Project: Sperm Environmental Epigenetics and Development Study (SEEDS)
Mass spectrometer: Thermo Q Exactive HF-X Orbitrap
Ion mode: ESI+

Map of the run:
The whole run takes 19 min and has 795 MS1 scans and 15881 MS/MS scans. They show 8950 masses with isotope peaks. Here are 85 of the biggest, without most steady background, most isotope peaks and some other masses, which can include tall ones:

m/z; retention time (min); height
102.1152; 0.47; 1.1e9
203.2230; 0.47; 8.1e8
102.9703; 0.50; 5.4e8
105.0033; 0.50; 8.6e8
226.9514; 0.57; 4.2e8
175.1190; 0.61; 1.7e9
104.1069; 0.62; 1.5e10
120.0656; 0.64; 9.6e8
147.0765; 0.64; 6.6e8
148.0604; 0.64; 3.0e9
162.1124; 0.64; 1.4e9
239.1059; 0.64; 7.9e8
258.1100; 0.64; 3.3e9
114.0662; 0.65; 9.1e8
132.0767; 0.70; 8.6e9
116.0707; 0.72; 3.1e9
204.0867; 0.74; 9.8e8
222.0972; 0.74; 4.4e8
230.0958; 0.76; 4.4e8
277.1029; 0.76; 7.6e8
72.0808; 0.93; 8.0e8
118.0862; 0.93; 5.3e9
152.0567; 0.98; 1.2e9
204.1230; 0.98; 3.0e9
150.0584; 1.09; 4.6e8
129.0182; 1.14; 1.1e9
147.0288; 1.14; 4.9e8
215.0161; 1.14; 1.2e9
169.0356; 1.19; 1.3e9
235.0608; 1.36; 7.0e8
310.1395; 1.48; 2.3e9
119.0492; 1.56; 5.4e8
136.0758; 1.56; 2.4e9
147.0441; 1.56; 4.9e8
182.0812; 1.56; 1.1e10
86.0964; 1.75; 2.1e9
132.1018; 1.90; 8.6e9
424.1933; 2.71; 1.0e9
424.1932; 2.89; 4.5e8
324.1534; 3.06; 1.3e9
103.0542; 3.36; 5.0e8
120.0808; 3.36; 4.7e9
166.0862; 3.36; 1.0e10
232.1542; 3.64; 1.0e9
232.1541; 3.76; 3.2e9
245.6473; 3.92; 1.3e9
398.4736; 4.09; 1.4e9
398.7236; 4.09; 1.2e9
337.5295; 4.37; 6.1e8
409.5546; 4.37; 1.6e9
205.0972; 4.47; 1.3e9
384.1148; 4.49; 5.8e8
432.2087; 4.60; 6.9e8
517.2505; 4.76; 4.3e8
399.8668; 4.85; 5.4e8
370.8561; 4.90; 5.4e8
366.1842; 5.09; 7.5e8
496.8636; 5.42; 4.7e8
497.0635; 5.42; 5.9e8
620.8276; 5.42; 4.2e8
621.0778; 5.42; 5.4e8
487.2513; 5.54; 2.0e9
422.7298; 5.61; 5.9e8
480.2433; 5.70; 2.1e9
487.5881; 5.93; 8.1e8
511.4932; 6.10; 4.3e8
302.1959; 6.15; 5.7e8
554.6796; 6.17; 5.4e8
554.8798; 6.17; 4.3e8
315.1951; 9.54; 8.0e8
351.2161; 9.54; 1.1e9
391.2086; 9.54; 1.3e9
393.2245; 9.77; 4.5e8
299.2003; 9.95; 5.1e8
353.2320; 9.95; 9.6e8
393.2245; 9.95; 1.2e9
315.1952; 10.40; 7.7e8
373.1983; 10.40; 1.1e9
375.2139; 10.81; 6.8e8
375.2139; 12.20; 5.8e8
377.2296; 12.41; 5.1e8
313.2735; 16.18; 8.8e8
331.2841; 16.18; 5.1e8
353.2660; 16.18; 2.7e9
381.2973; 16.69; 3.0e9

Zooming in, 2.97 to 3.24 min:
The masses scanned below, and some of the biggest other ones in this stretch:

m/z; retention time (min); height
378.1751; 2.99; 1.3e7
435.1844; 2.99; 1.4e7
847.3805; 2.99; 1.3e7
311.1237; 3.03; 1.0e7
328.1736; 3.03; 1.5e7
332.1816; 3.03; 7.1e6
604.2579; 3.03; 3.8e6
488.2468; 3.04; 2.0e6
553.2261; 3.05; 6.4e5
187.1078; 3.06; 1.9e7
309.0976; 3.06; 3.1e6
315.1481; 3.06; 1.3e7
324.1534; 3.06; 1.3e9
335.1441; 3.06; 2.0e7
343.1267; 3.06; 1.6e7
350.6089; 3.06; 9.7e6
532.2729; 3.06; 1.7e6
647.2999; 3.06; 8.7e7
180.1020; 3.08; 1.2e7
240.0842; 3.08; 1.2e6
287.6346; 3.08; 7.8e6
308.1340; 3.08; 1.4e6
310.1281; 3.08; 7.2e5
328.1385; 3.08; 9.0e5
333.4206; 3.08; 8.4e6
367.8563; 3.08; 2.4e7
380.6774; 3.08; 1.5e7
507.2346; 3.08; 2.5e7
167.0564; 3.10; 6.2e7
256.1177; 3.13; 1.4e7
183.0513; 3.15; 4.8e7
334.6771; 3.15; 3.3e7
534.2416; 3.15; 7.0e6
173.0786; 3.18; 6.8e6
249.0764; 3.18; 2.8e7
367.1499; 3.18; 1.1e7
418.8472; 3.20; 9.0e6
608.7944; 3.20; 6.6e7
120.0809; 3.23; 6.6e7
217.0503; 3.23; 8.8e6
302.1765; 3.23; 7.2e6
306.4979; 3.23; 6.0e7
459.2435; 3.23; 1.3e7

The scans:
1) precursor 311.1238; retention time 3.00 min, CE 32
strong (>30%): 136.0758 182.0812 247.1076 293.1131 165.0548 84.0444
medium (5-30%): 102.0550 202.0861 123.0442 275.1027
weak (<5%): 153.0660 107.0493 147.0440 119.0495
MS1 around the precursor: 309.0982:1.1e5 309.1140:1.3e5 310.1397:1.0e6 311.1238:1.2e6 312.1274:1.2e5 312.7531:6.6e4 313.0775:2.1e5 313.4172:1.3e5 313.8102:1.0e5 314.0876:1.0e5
C14H18N2O6, seen as [M+H]+. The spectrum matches alpha-Glutamyl-Tyrosine, NC(CCC(=O)O)C(O)=NC(Cc1ccc(O)cc1)C(=O)O (MSI level 2). (Carboxylic acids and derivatives).
Peaks:
  84.0444 = C4H6NO+
  102.0550 = C4H8NO2+ (piece *C(N)CCC(=O)O)
  136.0758 = C8H10NO+ tyrosine immonium
  153.0660 = C7H9N2O2+
  165.0548 = C9H9O3+ (piece *C(Cc1ccc(O)cc1)C(=O)O)
  182.0812 = C9H12NO3+
  202.0861 = C12H12NO2+
  247.1076 = C13H15N2O3+ (CH2O2 + H2O lost)
  293.1131 = C14H17N2O5+ (H2O lost)

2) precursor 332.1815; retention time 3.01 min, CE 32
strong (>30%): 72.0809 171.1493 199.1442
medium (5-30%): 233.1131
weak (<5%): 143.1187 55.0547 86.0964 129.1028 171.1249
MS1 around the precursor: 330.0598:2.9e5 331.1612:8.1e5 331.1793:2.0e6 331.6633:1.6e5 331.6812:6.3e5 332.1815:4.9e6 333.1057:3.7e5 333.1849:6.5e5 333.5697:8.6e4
Likely formula C14H25N3O6 ([M+H]+, ion C14H26N3O6+). Confidence 1.00. Likely class: Polypeptides.
Peaks:
  72.0809 = C4H10N+
  143.1187 = C7H15N2O+
  171.1493 = C9H19N2O+
  199.1442 = C10H19N2O2+
  233.1131 = C9H17N2O5+ (C5H9NO lost)
Chance of each structure for C14H25N3O6 [M+H]+:
  Val-Val-Asp, CC(C)C(N)C(=O)NC(C(=O)NC(CC(=O)O)C(=O)O)C(C)C (0.48)
  other (0.52)

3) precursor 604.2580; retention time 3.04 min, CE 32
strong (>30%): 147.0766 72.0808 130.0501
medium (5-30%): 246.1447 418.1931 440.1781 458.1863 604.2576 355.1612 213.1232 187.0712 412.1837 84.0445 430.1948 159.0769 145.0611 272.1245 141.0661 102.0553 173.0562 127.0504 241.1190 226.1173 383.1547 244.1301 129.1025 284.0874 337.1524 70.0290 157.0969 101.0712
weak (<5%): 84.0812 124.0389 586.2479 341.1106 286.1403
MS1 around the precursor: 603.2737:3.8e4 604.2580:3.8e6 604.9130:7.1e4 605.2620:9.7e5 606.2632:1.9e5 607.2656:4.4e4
Likely formula C23H37N7O12 ([M+H]+, ion C23H38N7O12+). Confidence 0.97. Likely class: Polypeptides.
Peaks:
  70.0290 = C3H4NO+
  72.0808 = C4H10N+
  84.0445 = C4H6NO+
  84.0812 = C5H10N+
  101.0712 = C4H9N2O+
  102.0553 = C4H8NO2+
  124.0389 = C6H6NO2+
  127.0504 = C5H7N2O2+
  129.1025 = C6H13N2O+
  130.0501 = C5H8NO3+
  141.0661 = C6H9N2O2+
  145.0611 = C5H9N2O3+
  147.0766 = C5H11N2O3+
  157.0969 = C7H13N2O2+
  159.0769 = C6H11N2O3+
  187.0712 = C7H11N2O4+
  213.1232 = C10H17N2O3+
  246.1447 = C10H20N3O4+
  272.1245 = C11H18N3O5+
  284.0874 = C11H14N3O6+
  383.1547 = C15H27O11+
  412.1837 = C17H26N5O7+
  586.2479 = C23H36N7O11+ (H2O lost)
  604.2576 = C23H38N7O12+ (precursor)

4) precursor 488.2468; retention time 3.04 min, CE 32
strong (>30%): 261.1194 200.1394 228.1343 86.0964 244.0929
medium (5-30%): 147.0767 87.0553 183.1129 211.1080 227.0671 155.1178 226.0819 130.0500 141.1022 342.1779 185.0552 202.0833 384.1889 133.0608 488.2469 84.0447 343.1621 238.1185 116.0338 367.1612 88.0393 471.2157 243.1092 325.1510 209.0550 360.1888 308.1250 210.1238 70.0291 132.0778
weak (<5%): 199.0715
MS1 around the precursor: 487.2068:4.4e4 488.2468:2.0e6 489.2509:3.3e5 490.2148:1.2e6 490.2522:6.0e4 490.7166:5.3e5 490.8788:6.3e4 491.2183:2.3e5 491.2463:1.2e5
Likely formula C19H33N7O8 ([M+H]+, ion C19H34N7O8+). Confidence 1.00. Likely class: Polypeptides.
Peaks:
  70.0291 = C3H4NO+
  84.0447 = C4H6NO+
  86.0964 = C5H12N+
  87.0553 = C3H7N2O+
  88.0393 = C3H6NO2+
  116.0338 = C4H6NO3+
  130.0500 = C5H8NO3+
  133.0608 = C4H9N2O3+
  141.1022 = C7H13N2O+
  147.0767 = C5H11N2O3+
  155.1178 = C8H15N2O+
  183.1129 = C9H15N2O2+
  185.0552 = C7H9N2O4+
  199.0715 = C8H11N2O4+
  200.1394 = C9H18N3O2+
  209.0550 = C9H9N2O4+
  210.1238 = C10H16N3O2+
  211.1080 = C10H15N2O3+
  226.0819 = C9H12N3O4+
  228.1343 = C10H18N3O3+
  238.1185 = C11H16N3O3+
  243.1092 = C9H15N4O4+
  244.0929 = C9H14N3O5+
  261.1194 = C9H17N4O5+
  308.1250 = C14H18N3O5+
  325.1510 = C14H21N4O5+
  342.1779 = C14H24N5O5+
  343.1621 = C14H23N4O6+
  360.1888 = C14H26N5O6+
  367.1612 = C16H23N4O6+
  384.1889 = C16H26N5O6+
  488.2469 = C19H34N7O8+ (precursor)
Chance of each structure for C19H33N7O8 [M+H]+:
  CC(C)CC(NC(=O)C(N)CC(N)=O)C(=O)NC(CC(N)=O)C(=O)NC(CCC(N)=O)C(=O)O (in silico) (0.08)
  CCC(C)C(NC(=O)C(N)CC(N)=O)C(=O)NC(CC(N)=O)C(=O)NC(CCC(N)=O)C(=O)O (in silico) (0.03)
  other (0.89)

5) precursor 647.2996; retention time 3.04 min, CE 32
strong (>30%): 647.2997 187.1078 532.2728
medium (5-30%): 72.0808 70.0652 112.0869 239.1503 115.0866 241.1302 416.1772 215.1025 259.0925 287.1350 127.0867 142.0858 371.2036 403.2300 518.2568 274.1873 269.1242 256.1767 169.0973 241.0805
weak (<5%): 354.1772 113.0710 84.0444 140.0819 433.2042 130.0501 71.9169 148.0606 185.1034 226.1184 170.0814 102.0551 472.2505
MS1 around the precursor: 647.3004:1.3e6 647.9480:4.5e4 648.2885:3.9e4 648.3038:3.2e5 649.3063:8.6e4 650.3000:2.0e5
Likely formula C25H42N8O12 ([M+H]+, ion C25H43N8O12+). Confidence 0.99. Likely class: Polypeptides.
Peaks:
  70.0652 = C4H8N+
  72.0808 = C4H10N+
  84.0444 = C4H6NO+
  102.0551 = C4H8NO2+
  112.0869 = C5H10N3+
  113.0710 = C5H9N2O+
  115.0866 = C5H11N2O+
  127.0867 = C6H11N2O+
  130.0501 = C5H8NO3+
  140.0819 = C6H10N3O+
  142.0858 = C7H12NO2+
  148.0606 = C5H10NO4+
  169.0973 = C8H13N2O2+
  170.0814 = C8H12NO3+
  185.1034 = C7H13N4O2+
  187.1078 = C8H15N2O3+
  215.1025 = C9H15N2O4+
  226.1184 = C10H16N3O3+
  239.1503 = C11H19N4O2+
  241.1302 = C10H17N4O3+
  256.1767 = C11H22N5O2+
  259.0925 = C10H15N2O6+
  274.1873 = C11H24N5O3+
  287.1350 = C11H19N4O5+
  518.2568 = C20H36N7O9+
  532.2728 = C21H38N7O9+
  647.2997 = C25H43N8O12+ (precursor)
Chance of each structure for C25H42N8O12 [M+H]+:
  CC(C)C(NC(=O)C(N)CC(=O)O)C(=O)NC(CCCNC(=N)N)C(=O)NC(CCC(=O)O)C(=O)NC(CCC(=O)O)C(=O)O (in silico) (0.20)
  other (0.80)

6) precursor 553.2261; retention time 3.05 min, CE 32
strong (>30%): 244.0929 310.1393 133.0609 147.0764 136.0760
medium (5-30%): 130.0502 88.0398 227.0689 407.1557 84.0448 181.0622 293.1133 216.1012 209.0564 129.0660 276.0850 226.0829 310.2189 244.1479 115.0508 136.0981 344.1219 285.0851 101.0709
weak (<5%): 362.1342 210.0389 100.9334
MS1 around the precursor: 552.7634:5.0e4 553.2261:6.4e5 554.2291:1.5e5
By mass alone: 147.0764 C5H11N2O3+, 136.0760 C8H10NO+, 130.0502 C5H8NO3+, 129.0660 C5H9N2O2+, 115.0508 C4H7N2O2+, 101.0709 C4H9N2O+, 88.0398 C3H6NO2+, 84.0448 C4H6NO+. Tentative formulas, best first: C21H38N4O11P+ 0.11.

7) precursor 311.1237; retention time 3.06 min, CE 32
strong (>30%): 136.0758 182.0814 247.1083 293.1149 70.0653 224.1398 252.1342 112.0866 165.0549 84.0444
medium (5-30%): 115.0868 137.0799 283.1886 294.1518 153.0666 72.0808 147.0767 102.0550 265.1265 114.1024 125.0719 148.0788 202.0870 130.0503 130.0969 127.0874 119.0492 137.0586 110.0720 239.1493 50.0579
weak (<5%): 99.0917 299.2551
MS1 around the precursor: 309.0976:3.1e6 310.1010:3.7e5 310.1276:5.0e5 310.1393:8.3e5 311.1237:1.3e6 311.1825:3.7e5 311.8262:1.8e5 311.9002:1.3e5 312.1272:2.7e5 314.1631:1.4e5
[M+H]+ of C14H18N2O6; probably alpha-Glutamyl-Tyrosine, NC(CCC(=O)O)C(=O)NC(Cc1ccc(O)cc1)C(=O)O or a near isomer. Confidence 0.88. Likely class: Carboxylic acids and derivatives.
Peaks:
  70.0653 = C4H8N+
  72.0808 = C4H10N+
  84.0444 = C4H6NO+
  99.0917 = C5H11N2+
  102.0550 = C4H8NO2+
  115.0868 = C5H11N2O+
  119.0492 = C8H7O+
  125.0719 = C6H9N2O+
  127.0874 = C6H11N2O+
  130.0503 = C5H8NO3+
  136.0758 = C8H10NO+
  147.0767 = C5H11N2O3+
  153.0666 = C7H9N2O2+
  165.0549 = C9H9O3+
  182.0814 = C9H12NO3+
  202.0870 = C12H12NO2+
  247.1083 = C13H15N2O3+ (CH2O2 + H2O lost)
Chance of each structure for C14H18N2O6 [M+H]+:
  alpha-Glutamyl-Tyrosine, NC(CCC(=O)O)C(=O)NC(Cc1ccc(O)cc1)C(=O)O (0.37)
  other (0.63)

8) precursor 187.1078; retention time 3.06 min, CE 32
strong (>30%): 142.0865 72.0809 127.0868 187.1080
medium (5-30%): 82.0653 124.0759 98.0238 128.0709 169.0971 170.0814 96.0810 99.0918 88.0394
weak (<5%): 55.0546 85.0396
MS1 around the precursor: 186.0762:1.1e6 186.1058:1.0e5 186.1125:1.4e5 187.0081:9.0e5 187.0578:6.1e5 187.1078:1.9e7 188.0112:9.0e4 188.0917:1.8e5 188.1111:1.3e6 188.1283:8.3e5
Comes out with scan 5, whose fragments include this mass, so it may be a piece formed before the scan. Without that clue: The ion is C8H15N2O3+. Confidence 0.99. Likely class: Carboxylic acids and derivatives.
Peaks:
  55.0546 = C4H7+
  72.0809 = C4H10N+
  82.0653 = C5H8N+
  88.0394 = C3H6NO2+ (C5H9NO lost)
  96.0810 = C6H10N+ (C2H5NO3 lost)
  98.0238 = C4H4NO2+ (C4H11NO lost)
  99.0918 = C5H11N2+ (C3H4O3 lost)
  124.0759 = C7H10NO+ (CH5NO2 lost)
  127.0868 = C6H11N2O+ (C2H4O2 lost)
  128.0709 = C6H10NO2+ (C2H5NO lost)
  142.0865 = C7H12NO2+ (CH3NO lost)
  169.0971 = C8H13N2O2+ (H2O lost)
  170.0814 = C8H12NO3+ (NH3 lost)
  187.1080 = C8H15N2O3+ (precursor)

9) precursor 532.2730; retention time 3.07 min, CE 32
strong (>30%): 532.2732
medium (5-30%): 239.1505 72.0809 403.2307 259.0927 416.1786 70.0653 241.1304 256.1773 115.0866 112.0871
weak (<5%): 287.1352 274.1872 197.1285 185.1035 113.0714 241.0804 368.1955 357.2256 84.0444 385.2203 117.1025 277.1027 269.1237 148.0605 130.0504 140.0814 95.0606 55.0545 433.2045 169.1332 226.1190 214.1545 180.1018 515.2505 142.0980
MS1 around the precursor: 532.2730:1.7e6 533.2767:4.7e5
Comes out with scan 5, which has this ion among its fragments, so it may be a piece formed before the scan. Without that clue: The ion is C21H38N7O9+. Confidence 1.00. Likely class: Polypeptides.
Peaks:
  55.0545 = C4H7+
  70.0653 = C4H8N+
  72.0809 = C4H10N+
  84.0444 = C4H6NO+
  95.0606 = C5H7N2+
  112.0871 = C5H10N3+
  113.0714 = C5H9N2O+
  115.0866 = C5H11N2O+
  117.1025 = C5H13N2O+
  130.0504 = C5H8NO3+
  140.0814 = C6H10N3O+
  142.0980 = C6H12N3O+
  148.0605 = C5H10NO4+
  169.1332 = C9H17N2O+
  180.1018 = C10H14NO2+
  185.1035 = C7H13N4O2+
  197.1285 = C10H17N2O2+
  214.1545 = C10H20N3O2+
  226.1190 = C10H16N3O3+
  239.1505 = C11H19N4O2+
  241.0804 = C8H11N5O4+•
  241.1304 = C10H17N4O3+
  256.1773 = C11H22N5O2+
  259.0927 = C10H15N2O6+
  274.1872 = C11H24N5O3+
  277.1027 = C10H17N2O7+
  287.1352 = C11H19N4O5+
  357.2256 = C15H29N6O4+
  385.2203 = C16H29N6O5+
  403.2307 = C16H31N6O6+
  416.1786 = C16H26N5O8+
  433.2045 = C16H29N6O8+ (C5H9NO lost)
  532.2732 = C21H38N7O9+ (precursor)

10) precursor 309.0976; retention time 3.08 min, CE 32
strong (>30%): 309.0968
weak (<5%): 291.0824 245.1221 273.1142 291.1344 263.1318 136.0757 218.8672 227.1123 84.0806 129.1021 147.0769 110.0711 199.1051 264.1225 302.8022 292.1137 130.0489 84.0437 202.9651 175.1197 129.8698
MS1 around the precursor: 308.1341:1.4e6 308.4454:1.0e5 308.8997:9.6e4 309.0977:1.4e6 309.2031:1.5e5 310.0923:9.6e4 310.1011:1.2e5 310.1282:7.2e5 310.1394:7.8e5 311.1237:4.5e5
By mass alone: 147.0769 C5H11N2O3+, 136.0757 C8H10NO+, 129.1021 C6H13N2O+, 110.0711 C5H8N3+, 84.0806 C5H10N+.

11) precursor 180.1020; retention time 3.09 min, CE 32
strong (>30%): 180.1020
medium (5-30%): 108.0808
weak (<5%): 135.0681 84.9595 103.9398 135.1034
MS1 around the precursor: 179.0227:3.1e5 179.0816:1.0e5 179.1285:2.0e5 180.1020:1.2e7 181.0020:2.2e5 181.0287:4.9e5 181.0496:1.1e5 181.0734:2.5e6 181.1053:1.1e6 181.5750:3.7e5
The ion is C10H14NO2+. Confidence 1.00.
Peaks:
  108.0808 = C7H10N+ (C3H4O2 lost)
  135.0681 = C8H9NO+•
  180.1020 = C10H14NO2+ (precursor)

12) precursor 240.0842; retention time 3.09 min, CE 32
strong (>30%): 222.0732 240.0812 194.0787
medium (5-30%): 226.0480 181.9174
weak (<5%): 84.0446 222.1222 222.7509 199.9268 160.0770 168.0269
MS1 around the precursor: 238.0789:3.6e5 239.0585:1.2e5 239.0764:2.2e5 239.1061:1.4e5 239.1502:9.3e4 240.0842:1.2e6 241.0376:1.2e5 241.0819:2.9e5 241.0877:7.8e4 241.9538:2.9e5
Neutral losses: H2O to 222.0732, CH2O2 to 194.0787. Tentative formulas, best first: C9H15NNaO5+ 0.54. If right, neutral C9H15NO5, [M+Na]+. Under C9H15NNaO5+: peaks explained: 222.0732 C9H13NNaO4+, 194.0787 C8H13NNaO3+, 84.0446 C4H6NO+.

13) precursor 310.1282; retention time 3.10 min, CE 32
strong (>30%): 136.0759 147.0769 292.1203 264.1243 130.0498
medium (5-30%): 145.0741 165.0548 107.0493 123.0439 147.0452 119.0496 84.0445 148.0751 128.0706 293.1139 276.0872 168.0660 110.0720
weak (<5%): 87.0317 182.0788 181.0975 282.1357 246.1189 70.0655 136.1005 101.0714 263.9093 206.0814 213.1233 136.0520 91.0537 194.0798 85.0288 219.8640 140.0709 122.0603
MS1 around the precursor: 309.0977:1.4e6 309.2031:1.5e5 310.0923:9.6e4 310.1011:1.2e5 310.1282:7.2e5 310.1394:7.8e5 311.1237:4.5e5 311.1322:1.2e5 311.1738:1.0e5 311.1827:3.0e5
By mass alone: 168.0660 C8H10NO3+, 147.0769 C5H11N2O3+, 136.0759 C8H10NO+, 130.0498 C5H8NO3+, 128.0706 C6H10NO2+, 123.0439 C7H7O2+, 107.0493 C7H7O+, 84.0445 C4H6NO+. The spectrum may be mixed.

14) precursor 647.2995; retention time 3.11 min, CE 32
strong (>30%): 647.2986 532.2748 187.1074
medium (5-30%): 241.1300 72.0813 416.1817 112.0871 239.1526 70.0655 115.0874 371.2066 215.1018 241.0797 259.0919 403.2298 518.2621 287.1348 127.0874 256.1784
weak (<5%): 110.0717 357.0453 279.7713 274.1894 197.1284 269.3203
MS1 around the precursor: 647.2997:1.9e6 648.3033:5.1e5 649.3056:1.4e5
Likely formula C25H42N8O12 ([M+H]+, ion C25H43N8O12+). Confidence 0.98. Likely class: Polypeptides.
Peaks:
  70.0655 = C4H8N+
  72.0813 = C4H10N+
  110.0717 = C5H8N3+
  112.0871 = C5H10N3+
  115.0874 = C5H11N2O+
  127.0874 = C6H11N2O+
  187.1074 = C8H15N2O3+
  197.1284 = C10H17N2O2+
  239.1526 = C13H21NO3+•
  241.1300 = C10H17N4O3+
  259.0919 = C10H15N2O6+
  357.0453 = C14H13O11+
  647.2986 = C25H43N8O12+ (precursor)
Chance of each structure for C25H42N8O12 [M+H]+:
  CC(C)C(NC(=O)C(N)CC(=O)O)C(=O)NC(CCCNC(=N)N)C(=O)NC(CCC(=O)O)C(=O)NC(CCC(=O)O)C(=O)O (in silico) (0.20)
  other (0.80)

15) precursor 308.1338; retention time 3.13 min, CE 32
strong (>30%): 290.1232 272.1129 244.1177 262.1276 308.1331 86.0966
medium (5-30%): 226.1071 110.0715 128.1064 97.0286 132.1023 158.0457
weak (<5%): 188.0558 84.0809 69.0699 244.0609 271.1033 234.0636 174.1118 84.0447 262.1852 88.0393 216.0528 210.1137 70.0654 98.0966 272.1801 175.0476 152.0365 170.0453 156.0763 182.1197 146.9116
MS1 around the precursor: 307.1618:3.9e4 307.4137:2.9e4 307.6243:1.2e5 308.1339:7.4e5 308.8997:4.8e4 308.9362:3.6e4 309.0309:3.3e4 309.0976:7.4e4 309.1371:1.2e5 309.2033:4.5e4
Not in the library, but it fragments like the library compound (CC(C)CC(NC(C=O)C(O)C(O)C(O)CO)C(=O)O) offset by +13.9793 = +O -H2. Formula C12H21NO8, [M+H]+. The scaffold is a hypothesis.
Peaks:
  84.0447 = C4H6NO+
  86.0966 = C5H12N+
  97.0286 = C5H5O2+
  128.1064 = C7H14NO+
  132.1023 = C6H14NO2+
  158.0457 = C6H8NO4+
  174.1118 = C8H16NO3+
  188.0558 = C7H10NO5+
  226.1071 = C11H16NO4+
  244.1177 = C11H18NO5+ (CH2O2 + H2O lost)
  272.1129 = C12H18NO6+ (2 H2O lost)
  290.1232 = C12H20NO7+ (H2O lost)
  308.1331 = C12H22NO8+ (precursor)

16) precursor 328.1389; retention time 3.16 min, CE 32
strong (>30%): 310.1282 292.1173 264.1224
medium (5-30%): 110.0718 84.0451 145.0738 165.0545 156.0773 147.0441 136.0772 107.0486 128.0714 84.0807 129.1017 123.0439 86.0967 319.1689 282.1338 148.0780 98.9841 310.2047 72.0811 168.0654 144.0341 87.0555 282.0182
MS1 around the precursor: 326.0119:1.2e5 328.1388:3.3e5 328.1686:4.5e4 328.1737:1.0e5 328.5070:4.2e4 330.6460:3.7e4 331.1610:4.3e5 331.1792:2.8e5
Likely formula C15H21NO7 ([M+H]+, ion C15H22NO7+). Confidence 0.92.
Peaks:
  72.0811 = C4H10N+
  84.0451 = C4H6NO+
  84.0807 = C5H10N+
  86.0967 = C5H12N+
  107.0486 = C7H7O+
  123.0439 = C7H7O2+
  128.0714 = C6H10NO2+
  147.0441 = C9H7O2+
  165.0545 = C9H9O3+
  168.0654 = C8H10NO3+
  264.1224 = C14H18NO4+ (CH2O2 + H2O lost)
  282.1338 = C14H20NO5+ (CH2O2 lost)
  292.1173 = C15H18NO5+ (2 H2O lost)
  310.1282 = C15H20NO6+ (H2O lost)

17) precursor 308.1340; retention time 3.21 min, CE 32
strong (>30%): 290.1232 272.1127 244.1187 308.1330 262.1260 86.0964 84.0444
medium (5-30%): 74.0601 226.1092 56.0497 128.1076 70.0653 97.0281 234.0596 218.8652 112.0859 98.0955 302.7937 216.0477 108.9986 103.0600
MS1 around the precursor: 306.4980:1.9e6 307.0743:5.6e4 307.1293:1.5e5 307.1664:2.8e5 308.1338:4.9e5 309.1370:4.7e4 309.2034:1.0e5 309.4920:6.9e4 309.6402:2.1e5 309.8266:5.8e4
Likely formula C12H21NO8 ([M+H]+, ion C12H22NO8+). Confidence 0.94. Likely class: Carboxylic acids and derivatives.
Peaks:
  56.0497 = C3H6N+
  70.0653 = C4H8N+
  74.0601 = C3H8NO+
  84.0444 = C4H6NO+
  86.0964 = C5H12N+
  97.0281 = C5H5O2+
  98.0955 = C6H12N+
  128.1076 = C7H14NO+
  244.1187 = C11H18NO5+ (CH2O2 + H2O lost)
  272.1127 = C12H18NO6+ (2 H2O lost)
  290.1232 = C12H20NO7+ (H2O lost)
  308.1330 = C12H22NO8+ (precursor)
Chance of each structure for C12H21NO8 [M+H]+:
  CC(C)CC(NC(=O)C1OC(O)C(O)C(O)C1O)C(=O)O (in silico) (0.10)
  other (0.90)

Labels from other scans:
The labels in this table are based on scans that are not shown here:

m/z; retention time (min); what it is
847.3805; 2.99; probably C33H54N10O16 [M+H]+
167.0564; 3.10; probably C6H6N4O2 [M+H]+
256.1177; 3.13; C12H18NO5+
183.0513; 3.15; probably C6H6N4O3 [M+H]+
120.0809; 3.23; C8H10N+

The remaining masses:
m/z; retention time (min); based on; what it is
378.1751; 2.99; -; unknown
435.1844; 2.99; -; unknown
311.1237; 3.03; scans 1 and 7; putatively alpha-Glutamyl-Tyrosine, C14H18N2O6 [M+H]+
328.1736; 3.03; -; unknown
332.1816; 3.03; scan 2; probably C14H25N3O6 [M+H]+
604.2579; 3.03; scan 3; probably C23H37N7O12 [M+H]+
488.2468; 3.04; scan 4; probably C19H33N7O8 [M+H]+
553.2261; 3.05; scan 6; unknown
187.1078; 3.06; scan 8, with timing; C8H15N2O3+, probably an in-source fragment of the molecule that gives 647.2999 (C25H42N8O12)
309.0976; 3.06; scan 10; unknown
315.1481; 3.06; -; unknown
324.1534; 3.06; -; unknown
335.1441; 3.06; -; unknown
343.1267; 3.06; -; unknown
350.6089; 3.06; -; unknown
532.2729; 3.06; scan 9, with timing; C21H38N7O9+, probably an in-source fragment of the molecule that gives 647.2999 (C25H42N8O12)
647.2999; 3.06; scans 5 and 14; probably C25H42N8O12 [M+H]+
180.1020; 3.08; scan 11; C10H14NO2+
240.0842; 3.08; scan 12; unknown
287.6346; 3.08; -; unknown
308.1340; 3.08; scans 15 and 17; probably C12H21NO8 [M+H]+
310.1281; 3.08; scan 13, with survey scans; probably an isotope peak of 308.1340
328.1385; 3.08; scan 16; probably C15H21NO7 [M+H]+
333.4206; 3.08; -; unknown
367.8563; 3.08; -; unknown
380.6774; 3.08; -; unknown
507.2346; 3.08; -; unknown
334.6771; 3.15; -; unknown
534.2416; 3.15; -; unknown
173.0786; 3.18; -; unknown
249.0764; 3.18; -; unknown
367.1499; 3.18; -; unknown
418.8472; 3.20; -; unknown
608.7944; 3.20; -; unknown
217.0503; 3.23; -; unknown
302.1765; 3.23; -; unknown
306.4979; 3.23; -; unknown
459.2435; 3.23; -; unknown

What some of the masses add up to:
- At 3.06 min, 3 masses probably come from one molecule, C25H42N8O12: 647.2999 [M+H]+, 187.1078 fragment and 532.2729 fragment.